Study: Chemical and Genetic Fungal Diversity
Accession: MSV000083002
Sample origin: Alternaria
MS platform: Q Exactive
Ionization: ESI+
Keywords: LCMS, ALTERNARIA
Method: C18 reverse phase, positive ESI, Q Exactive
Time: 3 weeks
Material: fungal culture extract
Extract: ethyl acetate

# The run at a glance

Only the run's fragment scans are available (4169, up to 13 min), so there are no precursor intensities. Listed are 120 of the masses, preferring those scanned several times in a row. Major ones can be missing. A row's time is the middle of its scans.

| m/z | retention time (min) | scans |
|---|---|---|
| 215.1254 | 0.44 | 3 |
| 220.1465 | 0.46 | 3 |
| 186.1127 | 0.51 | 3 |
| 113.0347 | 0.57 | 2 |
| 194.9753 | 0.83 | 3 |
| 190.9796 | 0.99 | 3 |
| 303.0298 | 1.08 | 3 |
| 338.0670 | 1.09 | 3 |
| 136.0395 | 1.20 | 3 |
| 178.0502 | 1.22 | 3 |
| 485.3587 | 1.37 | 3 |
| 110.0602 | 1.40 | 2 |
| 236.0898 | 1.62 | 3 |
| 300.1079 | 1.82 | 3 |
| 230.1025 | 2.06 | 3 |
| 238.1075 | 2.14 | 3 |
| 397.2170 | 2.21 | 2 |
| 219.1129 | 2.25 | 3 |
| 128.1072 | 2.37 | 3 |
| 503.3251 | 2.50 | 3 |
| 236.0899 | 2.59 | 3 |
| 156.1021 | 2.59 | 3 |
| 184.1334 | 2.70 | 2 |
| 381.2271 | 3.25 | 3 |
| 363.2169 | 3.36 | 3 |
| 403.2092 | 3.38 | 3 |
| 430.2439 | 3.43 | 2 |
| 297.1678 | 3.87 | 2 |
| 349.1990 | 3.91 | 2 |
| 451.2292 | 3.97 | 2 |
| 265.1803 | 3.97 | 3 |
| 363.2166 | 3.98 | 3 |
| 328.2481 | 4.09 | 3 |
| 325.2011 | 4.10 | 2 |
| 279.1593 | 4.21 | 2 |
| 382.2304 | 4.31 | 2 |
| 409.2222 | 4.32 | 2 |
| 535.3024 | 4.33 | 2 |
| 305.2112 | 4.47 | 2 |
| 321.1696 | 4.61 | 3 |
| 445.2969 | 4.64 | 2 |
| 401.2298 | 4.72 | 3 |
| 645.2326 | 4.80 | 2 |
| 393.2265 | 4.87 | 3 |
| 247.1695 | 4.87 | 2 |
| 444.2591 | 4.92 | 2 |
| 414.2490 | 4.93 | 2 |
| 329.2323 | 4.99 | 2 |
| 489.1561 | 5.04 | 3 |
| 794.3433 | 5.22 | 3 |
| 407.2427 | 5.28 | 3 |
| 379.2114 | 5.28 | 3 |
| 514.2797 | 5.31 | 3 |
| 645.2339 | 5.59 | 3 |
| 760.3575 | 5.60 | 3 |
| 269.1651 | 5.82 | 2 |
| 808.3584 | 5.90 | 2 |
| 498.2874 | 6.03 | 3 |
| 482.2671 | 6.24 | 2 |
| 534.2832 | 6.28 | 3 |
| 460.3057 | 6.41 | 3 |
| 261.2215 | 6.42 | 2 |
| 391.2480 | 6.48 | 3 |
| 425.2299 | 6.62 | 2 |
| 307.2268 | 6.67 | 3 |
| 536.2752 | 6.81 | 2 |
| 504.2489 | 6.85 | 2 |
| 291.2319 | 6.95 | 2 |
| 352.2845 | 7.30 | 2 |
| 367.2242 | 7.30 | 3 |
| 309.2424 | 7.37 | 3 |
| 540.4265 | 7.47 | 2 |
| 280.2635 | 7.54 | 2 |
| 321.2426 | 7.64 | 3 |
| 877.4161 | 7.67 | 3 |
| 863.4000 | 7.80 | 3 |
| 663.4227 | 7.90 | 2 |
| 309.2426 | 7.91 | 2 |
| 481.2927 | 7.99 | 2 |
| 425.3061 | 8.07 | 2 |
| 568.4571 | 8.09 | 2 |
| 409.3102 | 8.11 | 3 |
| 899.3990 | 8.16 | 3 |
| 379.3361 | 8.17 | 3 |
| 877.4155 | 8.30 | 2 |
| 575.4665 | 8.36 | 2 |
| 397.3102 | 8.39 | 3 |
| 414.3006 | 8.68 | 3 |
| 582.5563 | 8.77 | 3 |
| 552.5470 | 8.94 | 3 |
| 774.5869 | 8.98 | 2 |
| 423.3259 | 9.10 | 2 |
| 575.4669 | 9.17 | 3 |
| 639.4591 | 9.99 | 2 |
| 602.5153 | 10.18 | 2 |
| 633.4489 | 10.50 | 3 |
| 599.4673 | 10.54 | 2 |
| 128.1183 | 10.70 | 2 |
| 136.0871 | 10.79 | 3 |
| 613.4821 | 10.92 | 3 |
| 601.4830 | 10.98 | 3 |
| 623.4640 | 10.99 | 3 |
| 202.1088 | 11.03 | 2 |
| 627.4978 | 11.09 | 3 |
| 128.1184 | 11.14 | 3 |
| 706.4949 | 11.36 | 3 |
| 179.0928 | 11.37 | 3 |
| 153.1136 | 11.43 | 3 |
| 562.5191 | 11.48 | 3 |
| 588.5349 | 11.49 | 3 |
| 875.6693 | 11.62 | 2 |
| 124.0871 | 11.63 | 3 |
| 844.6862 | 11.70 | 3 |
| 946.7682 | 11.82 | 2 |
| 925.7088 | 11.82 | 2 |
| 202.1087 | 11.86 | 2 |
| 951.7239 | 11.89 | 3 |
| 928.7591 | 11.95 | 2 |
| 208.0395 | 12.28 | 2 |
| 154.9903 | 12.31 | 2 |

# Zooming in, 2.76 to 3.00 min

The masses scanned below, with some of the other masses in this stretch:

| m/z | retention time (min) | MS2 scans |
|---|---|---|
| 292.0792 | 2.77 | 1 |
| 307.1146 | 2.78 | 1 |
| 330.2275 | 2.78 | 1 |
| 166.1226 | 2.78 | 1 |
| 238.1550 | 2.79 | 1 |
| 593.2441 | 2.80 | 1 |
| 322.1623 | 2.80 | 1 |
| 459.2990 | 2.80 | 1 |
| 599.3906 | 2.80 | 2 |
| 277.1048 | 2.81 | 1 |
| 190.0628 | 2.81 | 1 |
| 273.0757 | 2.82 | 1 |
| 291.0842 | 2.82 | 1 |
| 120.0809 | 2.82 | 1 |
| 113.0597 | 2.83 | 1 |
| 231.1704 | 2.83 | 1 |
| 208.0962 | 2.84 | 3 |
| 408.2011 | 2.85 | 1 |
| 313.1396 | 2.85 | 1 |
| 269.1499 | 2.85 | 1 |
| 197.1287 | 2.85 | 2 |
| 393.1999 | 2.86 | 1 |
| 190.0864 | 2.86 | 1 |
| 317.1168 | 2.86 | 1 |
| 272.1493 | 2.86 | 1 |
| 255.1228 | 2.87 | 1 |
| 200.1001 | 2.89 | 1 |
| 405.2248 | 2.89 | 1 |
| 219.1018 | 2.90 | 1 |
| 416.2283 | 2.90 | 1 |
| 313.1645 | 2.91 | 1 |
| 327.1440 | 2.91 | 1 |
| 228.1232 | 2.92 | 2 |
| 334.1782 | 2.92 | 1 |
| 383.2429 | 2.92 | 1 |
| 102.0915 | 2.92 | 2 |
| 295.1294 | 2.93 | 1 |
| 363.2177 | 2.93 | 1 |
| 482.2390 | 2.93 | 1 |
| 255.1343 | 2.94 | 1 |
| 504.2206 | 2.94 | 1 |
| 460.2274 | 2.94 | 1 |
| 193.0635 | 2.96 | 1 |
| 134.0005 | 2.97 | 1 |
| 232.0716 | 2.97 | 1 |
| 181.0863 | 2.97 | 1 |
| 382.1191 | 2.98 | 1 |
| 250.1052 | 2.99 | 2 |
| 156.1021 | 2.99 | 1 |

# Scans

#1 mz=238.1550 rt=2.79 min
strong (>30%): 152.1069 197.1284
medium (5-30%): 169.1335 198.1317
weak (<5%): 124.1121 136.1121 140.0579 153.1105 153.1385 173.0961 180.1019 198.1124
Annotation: Fragments: 197.1284 C10H17N2O2+, 152.1069 C9H14NO+. Tentative composition C12H20N3O2+. Likely class: Carboxylic acids and derivatives.

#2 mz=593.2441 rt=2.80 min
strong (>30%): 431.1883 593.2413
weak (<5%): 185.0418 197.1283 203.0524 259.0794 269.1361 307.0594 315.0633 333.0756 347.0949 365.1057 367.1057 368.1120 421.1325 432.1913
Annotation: Peaks explained: 431.1883 C18H32NaO10+, 365.1057 C12H22NaO11+. Ion C24H42NaO15+, likely [M+Na]+ of C24H42O15; structure open.

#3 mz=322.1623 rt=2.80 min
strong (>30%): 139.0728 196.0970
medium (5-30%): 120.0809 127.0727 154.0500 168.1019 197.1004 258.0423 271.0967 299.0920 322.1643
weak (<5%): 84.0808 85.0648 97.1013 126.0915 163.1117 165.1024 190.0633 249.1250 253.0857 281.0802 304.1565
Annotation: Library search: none. No formula scored well. By mass alone: 154.0500 C7H8NO3+, 120.0809 C8H10N+.

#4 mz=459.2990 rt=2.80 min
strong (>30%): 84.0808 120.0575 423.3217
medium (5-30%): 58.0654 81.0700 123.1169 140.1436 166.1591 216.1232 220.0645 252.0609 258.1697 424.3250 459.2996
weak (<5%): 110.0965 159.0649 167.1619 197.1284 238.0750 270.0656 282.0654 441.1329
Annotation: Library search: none. No formula scored well. Mass differences fit HCl to 423.3217. By mass alone: 166.1591 C11H20N+, 140.1436 C9H18N+, 123.1169 C9H15+, 84.0808 C5H10N+, 58.0654 C3H8N+. Commonly read as 84.0808 (lysine or pipecolate immonium), though other structures fit.

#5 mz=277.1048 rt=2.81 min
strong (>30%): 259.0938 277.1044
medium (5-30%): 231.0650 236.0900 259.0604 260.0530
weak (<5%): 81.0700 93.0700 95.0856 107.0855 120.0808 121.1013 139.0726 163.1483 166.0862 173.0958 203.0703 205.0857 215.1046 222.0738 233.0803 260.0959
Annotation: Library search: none. No formula scored well. Mass differences fit H2O to 259.0938. By mass alone: 120.0808 C8H10N+, 107.0855 C8H11+, 95.0856 C7H11+, 93.0700 C7H9+, 81.0700 C6H9+.

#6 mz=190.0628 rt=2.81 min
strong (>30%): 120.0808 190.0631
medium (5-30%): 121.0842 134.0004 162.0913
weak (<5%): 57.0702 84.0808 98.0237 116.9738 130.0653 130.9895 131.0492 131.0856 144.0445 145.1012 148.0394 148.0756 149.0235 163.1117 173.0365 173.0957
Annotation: Ion C8H13ClNO2+, likely [M+H]+ of C8H12ClNO2; structure open. A better scan would help confirm this.

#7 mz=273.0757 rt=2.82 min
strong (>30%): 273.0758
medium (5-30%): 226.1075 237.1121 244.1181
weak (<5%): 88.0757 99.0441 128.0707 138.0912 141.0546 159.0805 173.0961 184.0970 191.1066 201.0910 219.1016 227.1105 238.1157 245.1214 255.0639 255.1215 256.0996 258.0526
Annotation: Tentative composition C15H13O5+.

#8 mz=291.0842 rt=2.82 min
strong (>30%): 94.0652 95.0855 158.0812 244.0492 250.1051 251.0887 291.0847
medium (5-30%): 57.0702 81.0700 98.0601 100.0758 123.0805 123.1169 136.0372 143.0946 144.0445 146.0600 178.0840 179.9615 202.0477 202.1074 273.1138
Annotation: Tentative composition C13H16NaO6+. This ion alone may not settle the call.

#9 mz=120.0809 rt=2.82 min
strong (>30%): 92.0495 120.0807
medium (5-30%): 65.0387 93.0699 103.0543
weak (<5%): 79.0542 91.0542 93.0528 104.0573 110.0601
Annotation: Fragments: 103.0543 C8H7+, 92.0495 C6H6N+. Composition C8H10N+; not identified further.

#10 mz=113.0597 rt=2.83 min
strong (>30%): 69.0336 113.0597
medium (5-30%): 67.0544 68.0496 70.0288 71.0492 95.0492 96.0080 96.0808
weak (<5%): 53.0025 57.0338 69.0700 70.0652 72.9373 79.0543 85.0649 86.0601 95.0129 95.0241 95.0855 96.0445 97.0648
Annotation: Composition C6H9O2+; not identified further.
Ranked candidates for C6H10O3 [M+H-H2O]+: (Hydroxyethyl)methacrylate, C=C(C)C(=O)OCCO (14%); none of these (86%)

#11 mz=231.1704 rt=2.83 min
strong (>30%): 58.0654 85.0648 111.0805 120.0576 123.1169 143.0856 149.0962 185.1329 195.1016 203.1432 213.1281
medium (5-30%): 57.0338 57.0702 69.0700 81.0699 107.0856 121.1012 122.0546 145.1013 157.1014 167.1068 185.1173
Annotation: Composition C11H23N2O3+; not identified further. A better scan would help confirm this.

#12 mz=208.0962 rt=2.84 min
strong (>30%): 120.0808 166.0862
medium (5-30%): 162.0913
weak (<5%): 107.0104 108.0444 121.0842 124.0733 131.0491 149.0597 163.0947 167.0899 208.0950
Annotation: Losses: C2H2O (ketene) to 166.0862. Diagnostic: 120.0808 phenylalanine immonium. Level 2: N-acetylphenylalanine | C11H13NO3 | [M+H]+ | CC(=O)NC(Cc1ccccc1)C(=O)O. (Organic acids and derivatives > Carboxylic acids and derivatives)

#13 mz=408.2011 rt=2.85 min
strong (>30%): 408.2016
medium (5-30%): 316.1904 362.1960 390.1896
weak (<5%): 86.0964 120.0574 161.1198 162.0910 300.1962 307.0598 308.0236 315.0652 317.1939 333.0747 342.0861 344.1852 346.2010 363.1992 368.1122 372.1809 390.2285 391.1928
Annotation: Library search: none. No formula scored well. Mass differences fit H2O to 390.1896, CH2O2 to 362.1960, CH2O2 + H2O to 344.1852.

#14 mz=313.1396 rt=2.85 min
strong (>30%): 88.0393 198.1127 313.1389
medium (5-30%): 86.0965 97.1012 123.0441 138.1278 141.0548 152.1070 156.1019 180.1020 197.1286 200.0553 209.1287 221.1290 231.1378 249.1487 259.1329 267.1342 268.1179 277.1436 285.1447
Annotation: Composition C14H21N2O6+; not identified further. Likely class: Carboxylic acids and derivatives.

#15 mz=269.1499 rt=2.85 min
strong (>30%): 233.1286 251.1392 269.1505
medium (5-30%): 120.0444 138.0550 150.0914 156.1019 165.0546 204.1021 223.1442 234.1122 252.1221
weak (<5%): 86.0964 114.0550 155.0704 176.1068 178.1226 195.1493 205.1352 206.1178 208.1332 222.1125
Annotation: Fragments: 251.1392 C13H19N2O3+, 234.1122 C13H16NO3+, 233.1286 C13H17N2O2+, 165.0546 C9H9O3+. Ion C13H21N2O4+, likely [M+H]+ of C13H20N2O4; structure open.

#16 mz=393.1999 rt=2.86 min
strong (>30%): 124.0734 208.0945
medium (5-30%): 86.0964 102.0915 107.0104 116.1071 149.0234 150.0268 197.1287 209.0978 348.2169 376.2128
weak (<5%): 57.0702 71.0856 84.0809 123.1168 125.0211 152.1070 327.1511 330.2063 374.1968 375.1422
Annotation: Assigned ions: 208.0945 C9H15NNaO3+, 197.1287 C10H17N2O2+, 124.0734 C5H11NNaO+. Tentative composition C18H30N2NaO6+.

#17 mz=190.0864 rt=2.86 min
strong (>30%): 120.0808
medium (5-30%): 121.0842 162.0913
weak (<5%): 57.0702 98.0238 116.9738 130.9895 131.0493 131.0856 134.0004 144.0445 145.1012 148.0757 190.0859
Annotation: Tentative composition C11H12NO2+.

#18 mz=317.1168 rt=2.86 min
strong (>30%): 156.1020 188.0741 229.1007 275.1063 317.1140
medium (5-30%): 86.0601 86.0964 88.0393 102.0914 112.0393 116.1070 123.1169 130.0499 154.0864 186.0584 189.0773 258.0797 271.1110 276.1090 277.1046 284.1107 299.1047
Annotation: Ion C13H21N2O5S+, likely [M+H]+ of C13H20N2O5S; structure open. Likely class: Carboxylic acids and derivatives.

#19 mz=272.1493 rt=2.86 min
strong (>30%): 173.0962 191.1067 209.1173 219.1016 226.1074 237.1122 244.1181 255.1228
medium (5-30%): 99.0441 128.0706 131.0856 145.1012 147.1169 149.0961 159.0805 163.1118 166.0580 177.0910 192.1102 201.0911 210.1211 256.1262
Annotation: Composition C13H22NO5+; not identified further.

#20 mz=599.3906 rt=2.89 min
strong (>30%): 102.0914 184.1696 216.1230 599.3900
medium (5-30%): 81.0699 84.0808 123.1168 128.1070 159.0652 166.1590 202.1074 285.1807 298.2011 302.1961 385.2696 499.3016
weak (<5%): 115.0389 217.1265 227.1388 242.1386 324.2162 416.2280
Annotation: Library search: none. Ranked ion formulas (unconfirmed): C31H55N2O9+, score 0.67. By mass alone: 166.1590 C11H20N+, 159.0652 C7H11O4+, 123.1168 C9H15+, 102.0914 C5H12NO+, 84.0808 C5H10N+. Commonly read as 84.0808 (lysine or pipecolate immonium), though other structures fit.

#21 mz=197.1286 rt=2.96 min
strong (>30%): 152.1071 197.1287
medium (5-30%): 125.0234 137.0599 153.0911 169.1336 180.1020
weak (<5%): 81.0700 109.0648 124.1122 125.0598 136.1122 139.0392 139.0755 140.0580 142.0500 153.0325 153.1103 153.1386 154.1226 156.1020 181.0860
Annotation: Composition C10H17N2O2+; not identified further.

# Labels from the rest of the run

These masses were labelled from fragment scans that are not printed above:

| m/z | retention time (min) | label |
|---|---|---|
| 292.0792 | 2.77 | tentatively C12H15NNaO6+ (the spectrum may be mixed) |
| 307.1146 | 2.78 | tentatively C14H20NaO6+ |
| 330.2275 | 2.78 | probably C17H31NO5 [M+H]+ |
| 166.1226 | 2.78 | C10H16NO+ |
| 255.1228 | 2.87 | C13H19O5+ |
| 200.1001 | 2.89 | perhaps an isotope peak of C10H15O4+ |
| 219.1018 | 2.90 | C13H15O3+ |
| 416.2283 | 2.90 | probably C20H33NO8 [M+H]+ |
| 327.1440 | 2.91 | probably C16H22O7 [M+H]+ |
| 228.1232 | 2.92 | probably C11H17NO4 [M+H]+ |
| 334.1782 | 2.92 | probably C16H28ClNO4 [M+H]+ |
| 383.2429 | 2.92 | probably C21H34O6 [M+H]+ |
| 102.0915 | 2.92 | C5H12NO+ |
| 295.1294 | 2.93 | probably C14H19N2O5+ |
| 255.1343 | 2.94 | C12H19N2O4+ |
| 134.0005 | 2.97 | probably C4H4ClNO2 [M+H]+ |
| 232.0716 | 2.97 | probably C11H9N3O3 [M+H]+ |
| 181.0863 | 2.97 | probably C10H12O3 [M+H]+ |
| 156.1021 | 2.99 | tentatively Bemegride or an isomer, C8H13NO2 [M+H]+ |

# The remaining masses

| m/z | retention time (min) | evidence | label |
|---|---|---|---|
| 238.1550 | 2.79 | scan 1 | tentatively C12H20N3O2+ |
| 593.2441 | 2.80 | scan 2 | probably C24H42O15 [M+Na]+ |
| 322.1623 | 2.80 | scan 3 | no label |
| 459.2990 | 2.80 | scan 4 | no label |
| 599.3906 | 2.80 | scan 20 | no label |
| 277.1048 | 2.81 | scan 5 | no label |
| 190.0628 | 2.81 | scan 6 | probably C8H12ClNO2 [M+H]+ |
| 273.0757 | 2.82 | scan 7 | tentatively C15H13O5+ |
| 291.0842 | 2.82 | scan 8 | tentatively C13H16NaO6+ |
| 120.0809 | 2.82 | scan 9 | C8H10N+ |
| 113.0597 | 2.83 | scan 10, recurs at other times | C6H9O2+ (perhaps background, or a peak's tail) |
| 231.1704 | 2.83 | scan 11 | probably C11H23N2O3+ |
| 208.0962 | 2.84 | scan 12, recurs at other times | putatively N-acetylphenylalanine, C11H13NO3 [M+H]+ (perhaps background, or a peak's tail) |
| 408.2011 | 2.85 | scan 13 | no label |
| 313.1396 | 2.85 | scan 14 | C14H21N2O6+ |
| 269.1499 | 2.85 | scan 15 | probably C13H20N2O4 [M+H]+ |
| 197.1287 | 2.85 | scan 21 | C10H17N2O2+ |
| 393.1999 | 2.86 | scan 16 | tentatively C18H30N2NaO6+ |
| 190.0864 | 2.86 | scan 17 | tentatively C11H12NO2+ |
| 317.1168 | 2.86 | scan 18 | probably C13H20N2O5S [M+H]+ |
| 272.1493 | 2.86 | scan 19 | C13H22NO5+ |
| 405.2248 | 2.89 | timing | probably [M+Na]+ of the molecule that gives 383.2429 (C21H34O6) |
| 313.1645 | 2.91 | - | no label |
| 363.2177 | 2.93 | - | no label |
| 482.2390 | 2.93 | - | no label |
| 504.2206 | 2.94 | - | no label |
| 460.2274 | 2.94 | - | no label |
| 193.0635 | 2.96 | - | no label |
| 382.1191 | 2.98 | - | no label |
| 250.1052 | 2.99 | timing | probably [M+Na]+ of the molecule that gives 228.1232 (C11H17NO4) |

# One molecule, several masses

- At 2.92 min, 2 masses probably come from one molecule, C11H17NO4: 228.1232 [M+H]+ and 250.1052 [M+Na]+.
- At 2.92 min, 2 masses probably come from one molecule, C21H34O6: 383.2429 [M+H]+ and 405.2248 [M+Na]+.